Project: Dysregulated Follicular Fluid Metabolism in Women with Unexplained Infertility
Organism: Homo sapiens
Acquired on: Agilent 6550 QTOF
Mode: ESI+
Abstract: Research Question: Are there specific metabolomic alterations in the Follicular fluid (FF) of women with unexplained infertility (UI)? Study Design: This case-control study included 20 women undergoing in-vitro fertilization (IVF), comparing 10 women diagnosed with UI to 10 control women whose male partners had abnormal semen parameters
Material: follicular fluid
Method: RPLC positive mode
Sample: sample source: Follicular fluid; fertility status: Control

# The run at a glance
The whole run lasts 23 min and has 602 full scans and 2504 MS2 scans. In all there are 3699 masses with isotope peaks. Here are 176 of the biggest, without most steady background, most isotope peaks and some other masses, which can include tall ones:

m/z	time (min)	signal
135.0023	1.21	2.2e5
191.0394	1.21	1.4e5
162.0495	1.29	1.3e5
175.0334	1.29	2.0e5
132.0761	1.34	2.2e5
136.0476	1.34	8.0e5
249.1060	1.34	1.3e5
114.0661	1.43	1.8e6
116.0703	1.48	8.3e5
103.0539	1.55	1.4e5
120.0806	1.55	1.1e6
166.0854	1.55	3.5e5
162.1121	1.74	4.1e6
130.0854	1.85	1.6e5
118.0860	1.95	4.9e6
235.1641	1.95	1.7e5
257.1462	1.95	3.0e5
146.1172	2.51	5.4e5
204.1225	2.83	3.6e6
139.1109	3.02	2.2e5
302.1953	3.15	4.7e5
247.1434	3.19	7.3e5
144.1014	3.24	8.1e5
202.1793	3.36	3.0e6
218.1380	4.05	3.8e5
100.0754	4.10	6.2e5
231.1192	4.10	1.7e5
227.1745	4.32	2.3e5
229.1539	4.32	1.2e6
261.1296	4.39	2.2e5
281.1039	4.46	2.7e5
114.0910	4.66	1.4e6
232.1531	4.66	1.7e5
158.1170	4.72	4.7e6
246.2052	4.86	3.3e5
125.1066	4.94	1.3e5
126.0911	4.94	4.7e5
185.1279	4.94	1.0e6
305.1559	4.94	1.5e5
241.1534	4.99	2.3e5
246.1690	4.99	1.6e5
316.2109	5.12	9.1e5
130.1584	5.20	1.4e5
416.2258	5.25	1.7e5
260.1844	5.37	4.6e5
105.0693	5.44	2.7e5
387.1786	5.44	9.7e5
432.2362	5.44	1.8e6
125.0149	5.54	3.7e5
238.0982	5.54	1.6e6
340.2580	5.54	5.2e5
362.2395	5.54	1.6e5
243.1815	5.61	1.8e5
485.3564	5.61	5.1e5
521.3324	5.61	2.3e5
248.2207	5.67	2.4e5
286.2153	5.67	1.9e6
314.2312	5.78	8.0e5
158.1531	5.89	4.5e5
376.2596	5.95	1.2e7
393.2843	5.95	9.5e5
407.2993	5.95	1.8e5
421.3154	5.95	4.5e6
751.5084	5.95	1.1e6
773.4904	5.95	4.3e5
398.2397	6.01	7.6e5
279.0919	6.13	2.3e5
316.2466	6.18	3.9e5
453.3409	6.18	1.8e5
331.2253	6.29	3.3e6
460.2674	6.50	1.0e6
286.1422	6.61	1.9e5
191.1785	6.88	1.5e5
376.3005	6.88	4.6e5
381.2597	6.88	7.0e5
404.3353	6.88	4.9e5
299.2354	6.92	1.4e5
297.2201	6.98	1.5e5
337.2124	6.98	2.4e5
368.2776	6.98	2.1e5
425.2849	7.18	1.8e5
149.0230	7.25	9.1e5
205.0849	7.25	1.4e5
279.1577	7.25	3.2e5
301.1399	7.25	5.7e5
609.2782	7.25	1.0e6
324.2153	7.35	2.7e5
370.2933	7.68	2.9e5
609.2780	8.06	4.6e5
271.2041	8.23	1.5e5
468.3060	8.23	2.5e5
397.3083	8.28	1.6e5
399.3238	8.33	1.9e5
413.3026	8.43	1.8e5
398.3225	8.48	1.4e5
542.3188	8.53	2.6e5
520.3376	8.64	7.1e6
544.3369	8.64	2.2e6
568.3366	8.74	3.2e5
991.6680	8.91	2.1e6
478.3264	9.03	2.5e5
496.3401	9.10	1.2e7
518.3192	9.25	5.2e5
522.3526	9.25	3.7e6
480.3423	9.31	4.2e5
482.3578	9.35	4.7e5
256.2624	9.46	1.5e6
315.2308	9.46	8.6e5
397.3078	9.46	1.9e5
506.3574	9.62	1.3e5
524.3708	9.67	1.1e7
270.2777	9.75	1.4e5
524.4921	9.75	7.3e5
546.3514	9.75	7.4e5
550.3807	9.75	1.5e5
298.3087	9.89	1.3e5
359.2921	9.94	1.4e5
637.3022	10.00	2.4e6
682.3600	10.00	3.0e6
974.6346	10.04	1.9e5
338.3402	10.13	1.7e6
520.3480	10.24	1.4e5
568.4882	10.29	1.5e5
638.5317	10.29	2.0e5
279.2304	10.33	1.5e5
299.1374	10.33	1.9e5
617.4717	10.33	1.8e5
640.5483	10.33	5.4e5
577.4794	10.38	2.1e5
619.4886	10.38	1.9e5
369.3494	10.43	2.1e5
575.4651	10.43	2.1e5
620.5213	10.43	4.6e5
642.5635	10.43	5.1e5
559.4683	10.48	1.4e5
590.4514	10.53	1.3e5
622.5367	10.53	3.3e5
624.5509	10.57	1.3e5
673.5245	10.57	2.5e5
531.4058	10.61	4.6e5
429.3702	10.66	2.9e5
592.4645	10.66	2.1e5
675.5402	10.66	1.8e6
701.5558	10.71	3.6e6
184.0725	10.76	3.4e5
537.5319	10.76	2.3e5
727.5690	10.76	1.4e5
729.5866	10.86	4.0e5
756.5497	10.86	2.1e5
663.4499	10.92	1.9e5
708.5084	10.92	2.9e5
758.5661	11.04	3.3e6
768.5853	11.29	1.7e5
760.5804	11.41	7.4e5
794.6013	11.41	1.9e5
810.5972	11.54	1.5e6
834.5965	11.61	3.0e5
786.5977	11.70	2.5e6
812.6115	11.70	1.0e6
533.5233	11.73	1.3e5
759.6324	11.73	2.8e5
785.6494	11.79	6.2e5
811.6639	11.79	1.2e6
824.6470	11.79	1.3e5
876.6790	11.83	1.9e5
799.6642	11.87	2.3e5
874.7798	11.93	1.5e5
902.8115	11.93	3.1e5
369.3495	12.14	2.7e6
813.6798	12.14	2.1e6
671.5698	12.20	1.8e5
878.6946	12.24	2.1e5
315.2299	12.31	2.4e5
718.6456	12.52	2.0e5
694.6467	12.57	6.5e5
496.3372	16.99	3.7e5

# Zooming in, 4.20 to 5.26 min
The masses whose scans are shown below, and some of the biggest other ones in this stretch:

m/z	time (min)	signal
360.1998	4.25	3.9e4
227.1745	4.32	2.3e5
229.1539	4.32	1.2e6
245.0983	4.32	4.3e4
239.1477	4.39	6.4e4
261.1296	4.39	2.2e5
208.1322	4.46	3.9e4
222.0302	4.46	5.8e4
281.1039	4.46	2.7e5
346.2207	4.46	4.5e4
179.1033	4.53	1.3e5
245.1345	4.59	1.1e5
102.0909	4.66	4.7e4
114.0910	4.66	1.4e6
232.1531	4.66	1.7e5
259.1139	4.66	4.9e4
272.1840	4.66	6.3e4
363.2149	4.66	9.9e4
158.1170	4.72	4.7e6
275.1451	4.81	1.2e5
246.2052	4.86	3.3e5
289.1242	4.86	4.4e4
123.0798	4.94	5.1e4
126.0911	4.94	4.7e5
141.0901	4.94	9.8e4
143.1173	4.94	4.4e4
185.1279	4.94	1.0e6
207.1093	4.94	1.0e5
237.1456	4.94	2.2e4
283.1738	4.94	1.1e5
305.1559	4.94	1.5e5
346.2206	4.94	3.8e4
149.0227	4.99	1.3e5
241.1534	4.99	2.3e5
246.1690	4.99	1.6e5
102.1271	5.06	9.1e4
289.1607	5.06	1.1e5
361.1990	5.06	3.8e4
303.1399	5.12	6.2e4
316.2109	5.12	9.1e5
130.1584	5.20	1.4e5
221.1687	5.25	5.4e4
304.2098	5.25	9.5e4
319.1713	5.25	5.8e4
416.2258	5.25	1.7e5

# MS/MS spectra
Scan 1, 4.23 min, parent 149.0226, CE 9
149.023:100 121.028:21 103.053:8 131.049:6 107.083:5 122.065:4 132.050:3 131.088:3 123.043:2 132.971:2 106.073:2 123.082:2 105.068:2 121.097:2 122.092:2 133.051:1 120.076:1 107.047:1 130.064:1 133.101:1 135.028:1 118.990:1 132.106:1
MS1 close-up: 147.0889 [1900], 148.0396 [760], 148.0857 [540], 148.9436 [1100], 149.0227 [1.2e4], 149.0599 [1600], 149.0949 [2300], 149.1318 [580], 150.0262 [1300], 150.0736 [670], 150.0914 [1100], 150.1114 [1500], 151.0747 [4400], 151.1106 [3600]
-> Tentative composition C8H5O3+.

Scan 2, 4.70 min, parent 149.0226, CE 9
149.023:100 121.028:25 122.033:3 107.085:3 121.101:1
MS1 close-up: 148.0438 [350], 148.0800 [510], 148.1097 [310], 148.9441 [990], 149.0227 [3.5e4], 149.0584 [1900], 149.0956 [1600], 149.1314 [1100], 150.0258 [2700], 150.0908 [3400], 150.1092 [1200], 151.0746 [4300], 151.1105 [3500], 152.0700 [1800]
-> Composition C8H5O3+; not identified further. Estimated probability 0.97.
Peaks:
121.028 C7H5O2+ (CO lost)
149.023 C8H5O3+ (precursor)

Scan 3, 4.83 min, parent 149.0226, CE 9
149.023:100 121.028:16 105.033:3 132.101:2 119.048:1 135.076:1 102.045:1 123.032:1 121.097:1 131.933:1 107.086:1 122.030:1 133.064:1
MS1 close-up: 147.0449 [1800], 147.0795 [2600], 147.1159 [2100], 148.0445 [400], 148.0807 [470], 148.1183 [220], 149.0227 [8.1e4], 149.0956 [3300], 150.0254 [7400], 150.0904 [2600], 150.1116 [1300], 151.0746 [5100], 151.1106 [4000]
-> Composition C8H5O3+; not identified further. This scan alone may not settle the call. Estimated probability 0.97.
Peaks:
105.033 C7H5O+ (CO2 lost)
121.028 C7H5O2+ (CO lost)
149.023 C8H5O3+ (precursor)

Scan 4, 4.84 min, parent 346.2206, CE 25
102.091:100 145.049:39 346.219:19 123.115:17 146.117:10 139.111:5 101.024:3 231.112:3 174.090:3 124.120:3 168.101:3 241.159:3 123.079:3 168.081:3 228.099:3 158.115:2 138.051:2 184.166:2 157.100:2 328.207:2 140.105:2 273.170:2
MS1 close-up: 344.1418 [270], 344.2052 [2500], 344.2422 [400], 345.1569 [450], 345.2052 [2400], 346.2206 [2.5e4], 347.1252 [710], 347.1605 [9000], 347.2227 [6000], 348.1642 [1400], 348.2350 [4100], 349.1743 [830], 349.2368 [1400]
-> Tentative composition C17H32NO6+. Estimated probability 0.58.
Peaks:
102.091 C5H12NO+
123.115 C9H15+
139.111 C9H15O+
145.049 C6H9O4+
146.117 C7H16NO2+
346.219 C17H32NO6+ (precursor)

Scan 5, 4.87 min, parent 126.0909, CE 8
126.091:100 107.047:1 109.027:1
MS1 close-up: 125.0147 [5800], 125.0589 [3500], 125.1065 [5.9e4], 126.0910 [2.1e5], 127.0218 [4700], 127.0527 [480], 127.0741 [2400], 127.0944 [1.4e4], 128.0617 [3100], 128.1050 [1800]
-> Composition C7H12NO+; not identified further. This scan alone may not settle the call.

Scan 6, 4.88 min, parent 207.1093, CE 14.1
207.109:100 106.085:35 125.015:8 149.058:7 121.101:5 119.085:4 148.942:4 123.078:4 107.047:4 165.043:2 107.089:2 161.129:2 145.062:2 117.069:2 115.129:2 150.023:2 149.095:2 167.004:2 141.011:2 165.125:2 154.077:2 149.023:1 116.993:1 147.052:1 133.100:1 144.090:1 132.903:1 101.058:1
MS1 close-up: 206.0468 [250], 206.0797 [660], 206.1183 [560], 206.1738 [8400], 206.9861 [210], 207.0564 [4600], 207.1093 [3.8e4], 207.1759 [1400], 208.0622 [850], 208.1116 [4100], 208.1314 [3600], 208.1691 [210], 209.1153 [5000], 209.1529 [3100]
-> Composition C9H16N2NaO2+; not identified further. Another ion of the same compound would help confirm this. Estimated probability 0.97.
Peaks:
106.085 C4H12NO2+
117.069 C9H9+
119.085 C9H11+
121.101 C9H13+ (H3N2NaO2 lost)
123.078 C6H12NaO+ (C3H4N2O lost)
145.062 C8H10NaO+ (CH6N2O lost)
207.109 C9H16N2NaO2+ (precursor)

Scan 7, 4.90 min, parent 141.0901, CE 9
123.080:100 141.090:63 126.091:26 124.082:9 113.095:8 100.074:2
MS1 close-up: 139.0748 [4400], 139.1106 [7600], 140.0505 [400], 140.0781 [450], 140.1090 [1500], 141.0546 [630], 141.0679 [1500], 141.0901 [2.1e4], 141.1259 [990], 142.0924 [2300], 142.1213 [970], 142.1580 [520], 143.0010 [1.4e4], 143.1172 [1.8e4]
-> C8H13O2+; most likely C8H12O2 as [M+H]+. No structure assigned. Estimated probability 0.85.
Peaks:
113.095 C7H13O+ (CO lost)
123.080 C8H11O+ (H2O lost)
141.090 C8H13O2+ (precursor)

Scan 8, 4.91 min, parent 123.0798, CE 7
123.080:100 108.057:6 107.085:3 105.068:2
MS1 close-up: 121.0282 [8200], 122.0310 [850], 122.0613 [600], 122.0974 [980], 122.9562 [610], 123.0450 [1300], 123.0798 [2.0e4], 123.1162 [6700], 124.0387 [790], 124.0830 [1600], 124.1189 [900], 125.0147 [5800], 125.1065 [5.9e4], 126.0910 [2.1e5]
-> Elutes with scan 7, which has this ion among its fragments, so it may be a piece broken off in the ion source. Going by this scan only: C8H11O+; most likely C8H10O as [M+H]+. No structure assigned. This scan alone may not settle the call. Estimated probability 0.72.
Peaks:
108.057 C7H8O+•
123.080 C8H11O+ (precursor)
Structure candidates for C8H10O [M+H]+, most likely first:
4-Methylanisole, COc1ccc(C)cc1: 0.31
2,5-dimethyloxepine, CC1=CC=C(C)OC=C1: 0.06
4-methylcyclohepta-1,3,6-trien-1-ol, CC1=CC=C(O)C=CC1: 0.05
2-ethenyl-3-methylcyclopent-2-en-1-one, C=CC1=C(C)CCC1=O: 0.05
6,6-dimethylcyclohexa-2,4-dien-1-one, CC1(C)C=CC=CC1=O: 0.03
not listed: 0.50

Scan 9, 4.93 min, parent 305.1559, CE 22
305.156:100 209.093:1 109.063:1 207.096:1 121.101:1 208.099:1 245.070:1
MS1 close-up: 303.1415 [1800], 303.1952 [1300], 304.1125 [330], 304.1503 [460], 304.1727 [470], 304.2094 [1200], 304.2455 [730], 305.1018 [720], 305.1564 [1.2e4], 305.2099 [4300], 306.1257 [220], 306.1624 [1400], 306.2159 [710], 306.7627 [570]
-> Tentative composition C12H26NaO7+. Another ion of the same compound would help confirm this.

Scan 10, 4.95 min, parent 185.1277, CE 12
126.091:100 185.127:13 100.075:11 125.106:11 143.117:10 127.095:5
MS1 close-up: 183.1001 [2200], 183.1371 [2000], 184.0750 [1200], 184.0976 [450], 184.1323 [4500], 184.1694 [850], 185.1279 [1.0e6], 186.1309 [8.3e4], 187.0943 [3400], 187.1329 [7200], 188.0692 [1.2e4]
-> Likely N-[3-(2-oxopyrrolidin-1-yl)propyl]acetamide, CC(=O)NCCCN1CCCC1=O (C9H16N2O2, [M+H]+). Estimated probability 0.70. Likely class: Pyrrolidines.
Peaks:
100.075 C5H10NO+ (C4H7NO lost)
125.106 C7H13N2+ (C2H4O2 lost)
126.091 C7H12NO+ from *CCCN1CCCC1=O
143.117 C7H15N2O+ (C2H2O lost)
185.127 C9H17N2O2+ (precursor)
Structure candidates for C9H16N2O2 [M+H]+, most likely first:
N-[3-(2-oxopyrrolidin-1-yl)propyl]acetamide, CC(=O)NCCCN1CCCC1=O: 0.70
not listed: 0.30

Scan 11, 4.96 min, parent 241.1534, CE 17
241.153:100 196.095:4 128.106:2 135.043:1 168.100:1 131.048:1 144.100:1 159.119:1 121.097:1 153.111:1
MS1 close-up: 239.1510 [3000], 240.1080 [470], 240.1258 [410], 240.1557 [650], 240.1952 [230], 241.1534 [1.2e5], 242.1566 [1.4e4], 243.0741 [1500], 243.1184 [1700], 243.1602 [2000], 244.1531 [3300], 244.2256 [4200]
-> Tentative composition C12H21N2O3+. Estimated probability 0.68.
Peaks:
121.097 C4H13N2O2+
128.106 C7H14NO+
131.048 C9H7O+
144.100 C7H14NO2+ (C5H7NO lost)
168.100 C9H14NO2+ (C3H7NO lost)
196.095 C10H14NO3+ (C2H7N lost)
241.153 C12H21N2O3+ (precursor)

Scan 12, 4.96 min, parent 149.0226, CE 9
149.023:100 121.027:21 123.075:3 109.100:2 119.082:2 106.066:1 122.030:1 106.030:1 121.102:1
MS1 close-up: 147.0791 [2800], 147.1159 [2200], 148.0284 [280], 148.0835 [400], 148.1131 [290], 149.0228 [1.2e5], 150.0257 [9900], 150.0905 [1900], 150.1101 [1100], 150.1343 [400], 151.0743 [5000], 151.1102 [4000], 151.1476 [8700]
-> Tentative composition C8H5O3+. Estimated probability 0.88.
Peaks:
121.027 C7H5O2+ (CO lost)
149.023 C8H5O3+ (precursor)

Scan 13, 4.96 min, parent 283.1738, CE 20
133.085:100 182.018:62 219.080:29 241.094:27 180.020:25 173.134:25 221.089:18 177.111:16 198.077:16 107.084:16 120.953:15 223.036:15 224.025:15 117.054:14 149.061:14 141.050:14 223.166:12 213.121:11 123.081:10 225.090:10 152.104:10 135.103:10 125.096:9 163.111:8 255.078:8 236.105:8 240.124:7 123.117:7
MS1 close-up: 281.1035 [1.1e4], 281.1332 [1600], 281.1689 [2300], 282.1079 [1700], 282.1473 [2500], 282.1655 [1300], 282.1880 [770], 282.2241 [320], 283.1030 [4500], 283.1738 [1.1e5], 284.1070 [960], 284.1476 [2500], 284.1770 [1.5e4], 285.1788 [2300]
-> Tentative composition C12H27O7+. Much of the strong signal is not assigned to this ion.

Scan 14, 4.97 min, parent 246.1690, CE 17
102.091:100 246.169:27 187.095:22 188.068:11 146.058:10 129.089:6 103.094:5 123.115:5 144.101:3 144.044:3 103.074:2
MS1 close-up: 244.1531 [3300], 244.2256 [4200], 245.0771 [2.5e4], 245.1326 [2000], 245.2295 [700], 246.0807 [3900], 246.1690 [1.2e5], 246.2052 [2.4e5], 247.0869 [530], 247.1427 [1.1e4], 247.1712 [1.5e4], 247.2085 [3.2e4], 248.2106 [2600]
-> Composition C12H24NO4+; not identified further. This scan alone may not settle the call. Estimated probability 0.94. The spectrum may be mixed.
Peaks:
102.091 C5H12NO+
123.115 C9H15+
129.089 C7H13O2+
187.095 C9H15O4+ (C3H9N lost)
246.169 C12H24NO4+ (precursor)

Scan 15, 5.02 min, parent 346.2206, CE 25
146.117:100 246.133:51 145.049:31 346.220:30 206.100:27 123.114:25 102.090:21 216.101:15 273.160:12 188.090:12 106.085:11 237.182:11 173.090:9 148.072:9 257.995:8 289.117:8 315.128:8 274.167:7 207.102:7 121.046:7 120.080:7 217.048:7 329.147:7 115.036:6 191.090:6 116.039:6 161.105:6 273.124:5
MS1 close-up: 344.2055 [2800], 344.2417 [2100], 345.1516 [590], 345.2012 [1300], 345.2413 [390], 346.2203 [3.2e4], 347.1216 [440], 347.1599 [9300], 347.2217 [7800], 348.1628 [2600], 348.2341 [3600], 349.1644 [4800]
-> C17H32NO6+; most likely C17H31NO6 as [M+H]+. No structure assigned. This scan alone may not settle the call. Estimated probability 0.88.
Peaks:
102.090 C5H12NO+
106.085 C4H12NO2+
120.080 C8H10N+
145.049 C6H9O4+
146.117 C7H16NO2+
188.090 C8H14NO4+
191.090 C8H15O5+
206.100 C8H16NO5+
237.182 C15H25O2+
246.133 C11H20NO5+
346.220 C17H32NO6+ (precursor)
Structure candidates for C17H31NO6 [M+H]+, most likely first:
CC1(C)CC(O)CC(C)(C)N1CCOCCOC(=O)CCC(=O)O (in silico): 0.12
not listed: 0.88

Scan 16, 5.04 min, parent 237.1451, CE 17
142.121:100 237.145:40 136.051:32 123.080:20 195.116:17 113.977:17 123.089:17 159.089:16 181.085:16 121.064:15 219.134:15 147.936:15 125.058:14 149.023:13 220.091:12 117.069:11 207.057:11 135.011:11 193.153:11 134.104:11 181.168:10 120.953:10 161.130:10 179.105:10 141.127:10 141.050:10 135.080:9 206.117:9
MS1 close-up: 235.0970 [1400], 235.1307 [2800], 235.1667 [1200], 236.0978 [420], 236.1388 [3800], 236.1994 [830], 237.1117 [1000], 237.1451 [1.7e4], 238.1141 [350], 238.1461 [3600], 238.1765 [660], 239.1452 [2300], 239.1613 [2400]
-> Neutral losses: H2O to 219.134. Formula: undetermined. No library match.

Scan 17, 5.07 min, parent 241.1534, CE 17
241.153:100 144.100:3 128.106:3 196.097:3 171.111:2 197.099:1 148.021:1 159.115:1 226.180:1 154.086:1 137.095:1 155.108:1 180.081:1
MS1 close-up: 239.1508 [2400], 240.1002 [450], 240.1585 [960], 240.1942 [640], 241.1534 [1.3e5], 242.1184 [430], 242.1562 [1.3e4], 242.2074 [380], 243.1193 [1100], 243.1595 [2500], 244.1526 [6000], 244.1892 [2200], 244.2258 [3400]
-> Tentative composition C12H21N2O3+. Estimated probability 0.64.
Peaks:
128.106 C7H14NO+
137.095 C9H13O+
144.100 C7H14NO2+ (C5H7NO lost)
154.086 C8H12NO2+ (C4H9NO lost)
171.111 C8H15N2O2+ (C4H6O lost)
241.153 C12H21N2O3+ (precursor)

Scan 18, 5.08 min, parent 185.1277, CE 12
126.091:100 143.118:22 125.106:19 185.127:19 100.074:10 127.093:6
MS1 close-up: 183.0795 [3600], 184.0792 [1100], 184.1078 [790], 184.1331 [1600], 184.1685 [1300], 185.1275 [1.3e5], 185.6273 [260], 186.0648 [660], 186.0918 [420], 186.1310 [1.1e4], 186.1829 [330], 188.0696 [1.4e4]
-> Tentatively N-[3-(2-oxopyrrolidin-1-yl)propyl]acetamide, CC(=O)NCCCN1CCCC1=O (C9H16N2O2, [M+H]+). Estimated probability 0.70. Likely class: Pyrrolidines.
Peaks:
125.106 C7H13N2+ (C2H4O2 lost)
126.091 C7H12NO+ (C2H5NO lost)
143.118 C7H15N2O+ (C2H2O lost)
185.127 C9H17N2O2+ (precursor)
Structure candidates for C9H16N2O2 [M+H]+, most likely first:
N-[3-(2-oxopyrrolidin-1-yl)propyl]acetamide, CC(=O)NCCCN1CCCC1=O: 0.70
not listed: 0.30

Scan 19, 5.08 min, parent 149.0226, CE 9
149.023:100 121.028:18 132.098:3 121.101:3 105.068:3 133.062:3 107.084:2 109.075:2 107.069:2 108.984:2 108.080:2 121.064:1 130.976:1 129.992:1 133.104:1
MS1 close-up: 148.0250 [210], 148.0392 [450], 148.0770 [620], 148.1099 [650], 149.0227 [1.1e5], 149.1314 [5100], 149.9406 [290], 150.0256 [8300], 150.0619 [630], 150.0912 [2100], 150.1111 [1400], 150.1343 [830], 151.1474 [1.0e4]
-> Tentative composition C8H5O3+.

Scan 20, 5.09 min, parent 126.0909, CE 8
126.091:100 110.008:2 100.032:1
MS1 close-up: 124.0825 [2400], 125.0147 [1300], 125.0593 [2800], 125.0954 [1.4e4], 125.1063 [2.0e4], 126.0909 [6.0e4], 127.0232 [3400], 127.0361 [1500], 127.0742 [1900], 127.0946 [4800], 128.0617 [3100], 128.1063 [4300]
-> Appears at about the same time as scan 10, which has this ion among its fragments, so it may be a piece formed before the scan. From this scan alone: Composition C7H12NO+; not identified further. This scan alone may not settle the call.

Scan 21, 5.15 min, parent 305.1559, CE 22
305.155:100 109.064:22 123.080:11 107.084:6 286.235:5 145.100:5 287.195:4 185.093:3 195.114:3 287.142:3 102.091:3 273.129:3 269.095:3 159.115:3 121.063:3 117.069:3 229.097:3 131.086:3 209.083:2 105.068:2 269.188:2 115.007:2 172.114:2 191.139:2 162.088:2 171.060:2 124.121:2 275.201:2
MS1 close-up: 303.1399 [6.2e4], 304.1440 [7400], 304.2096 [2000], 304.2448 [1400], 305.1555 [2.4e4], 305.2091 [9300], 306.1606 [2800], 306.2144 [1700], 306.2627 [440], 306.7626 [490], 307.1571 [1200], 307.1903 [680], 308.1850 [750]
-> Neutral losses: CH4O to 273.129. Low-mass fragments fit 159.115 C12H15+, 145.100 C11H13+, 123.080 C8H11O+, 117.069 C9H9+, 109.064 C7H9O+, 107.084 C8H11+, 102.091 C5H12NO+. Formula: undetermined. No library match.

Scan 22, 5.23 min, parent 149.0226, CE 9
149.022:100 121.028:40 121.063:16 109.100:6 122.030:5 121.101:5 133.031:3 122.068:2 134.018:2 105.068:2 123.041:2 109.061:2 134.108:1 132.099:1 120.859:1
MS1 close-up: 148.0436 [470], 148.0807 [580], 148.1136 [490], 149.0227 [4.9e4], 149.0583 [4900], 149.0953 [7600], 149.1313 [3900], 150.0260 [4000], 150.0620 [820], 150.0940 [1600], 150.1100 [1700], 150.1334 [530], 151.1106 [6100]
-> Tentative composition C8H5O3+. This scan alone may not settle the call. Estimated probability 0.79.
Peaks:
121.028 C7H5O2+ (CO lost)
149.022 C8H5O3+ (precursor)

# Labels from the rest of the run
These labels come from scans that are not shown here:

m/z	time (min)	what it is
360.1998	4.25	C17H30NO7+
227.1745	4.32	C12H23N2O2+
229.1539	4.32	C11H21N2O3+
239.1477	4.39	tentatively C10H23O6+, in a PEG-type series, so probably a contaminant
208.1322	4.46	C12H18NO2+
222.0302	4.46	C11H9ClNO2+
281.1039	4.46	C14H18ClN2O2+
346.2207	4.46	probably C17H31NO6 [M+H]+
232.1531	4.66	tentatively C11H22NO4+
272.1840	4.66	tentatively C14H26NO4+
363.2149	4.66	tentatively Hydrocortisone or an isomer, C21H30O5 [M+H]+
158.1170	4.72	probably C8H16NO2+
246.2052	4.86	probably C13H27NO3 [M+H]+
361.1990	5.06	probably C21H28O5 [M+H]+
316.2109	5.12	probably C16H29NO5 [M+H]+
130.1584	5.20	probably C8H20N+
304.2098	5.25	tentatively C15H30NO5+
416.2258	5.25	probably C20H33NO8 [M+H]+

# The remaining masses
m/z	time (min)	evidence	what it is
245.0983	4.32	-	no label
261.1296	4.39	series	likely an ethoxylated polymer, in a series 44.026 Da apart in neutral mass
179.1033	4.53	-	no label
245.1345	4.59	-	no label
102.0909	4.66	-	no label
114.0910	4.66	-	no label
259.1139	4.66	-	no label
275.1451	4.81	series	likely an ethoxylated polymer, in a series 44.026 Da apart in neutral mass
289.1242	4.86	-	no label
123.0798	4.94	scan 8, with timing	C8H11O+, probably an in-source fragment of the molecule that gives 141.0901 (C8H12O2)
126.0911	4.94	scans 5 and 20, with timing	C7H12NO+, probably an in-source fragment of the molecule that gives 185.1279 (likely N-[3-(2-oxopyrrolidin-1-yl)propyl]acetamide)
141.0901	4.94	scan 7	probably C8H12O2 [M+H]+
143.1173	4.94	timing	probably an in-source fragment of the molecule that gives 185.1279 (likely N-[3-(2-oxopyrrolidin-1-yl)propyl]acetamide)
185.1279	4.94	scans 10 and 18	likely N-[3-(2-oxopyrrolidin-1-yl)propyl]acetamide, C9H16N2O2 [M+H]+
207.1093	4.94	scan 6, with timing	probably [M+Na]+ of the molecule that gives 185.1279 (likely N-[3-(2-oxopyrrolidin-1-yl)propyl]acetamide)
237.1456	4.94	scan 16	no label
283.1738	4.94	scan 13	tentatively C12H27O7+ (the spectrum may be mixed), in a PEG-type series, so probably a contaminant
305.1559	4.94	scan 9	tentatively C12H26NaO7+, in a PEG-type series, so probably a contaminant
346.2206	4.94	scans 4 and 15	probably C17H31NO6 [M+H]+
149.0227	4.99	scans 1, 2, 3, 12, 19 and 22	tentatively C8H5O3+
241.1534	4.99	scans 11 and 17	tentatively C12H21N2O3+
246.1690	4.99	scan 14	probably C12H24NO4+ (the spectrum may be mixed)
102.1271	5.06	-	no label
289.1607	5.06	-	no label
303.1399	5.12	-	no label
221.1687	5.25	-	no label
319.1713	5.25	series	likely an ethoxylated polymer, in a series 44.026 Da apart in neutral mass

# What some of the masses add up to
- At 4.94 min, 4 masses probably come from one molecule, likely N-[3-(2-oxopyrrolidin-1-yl)propyl]acetamide (C9H16N2O2): 185.1279 [M+H]+, 207.1093 [M+Na]+, 126.0911 fragment and 143.1173 fragment.
- At 4.94 min, 2 masses probably come from one molecule, C8H12O2: 141.0901 [M+H]+ and 123.0798 fragment.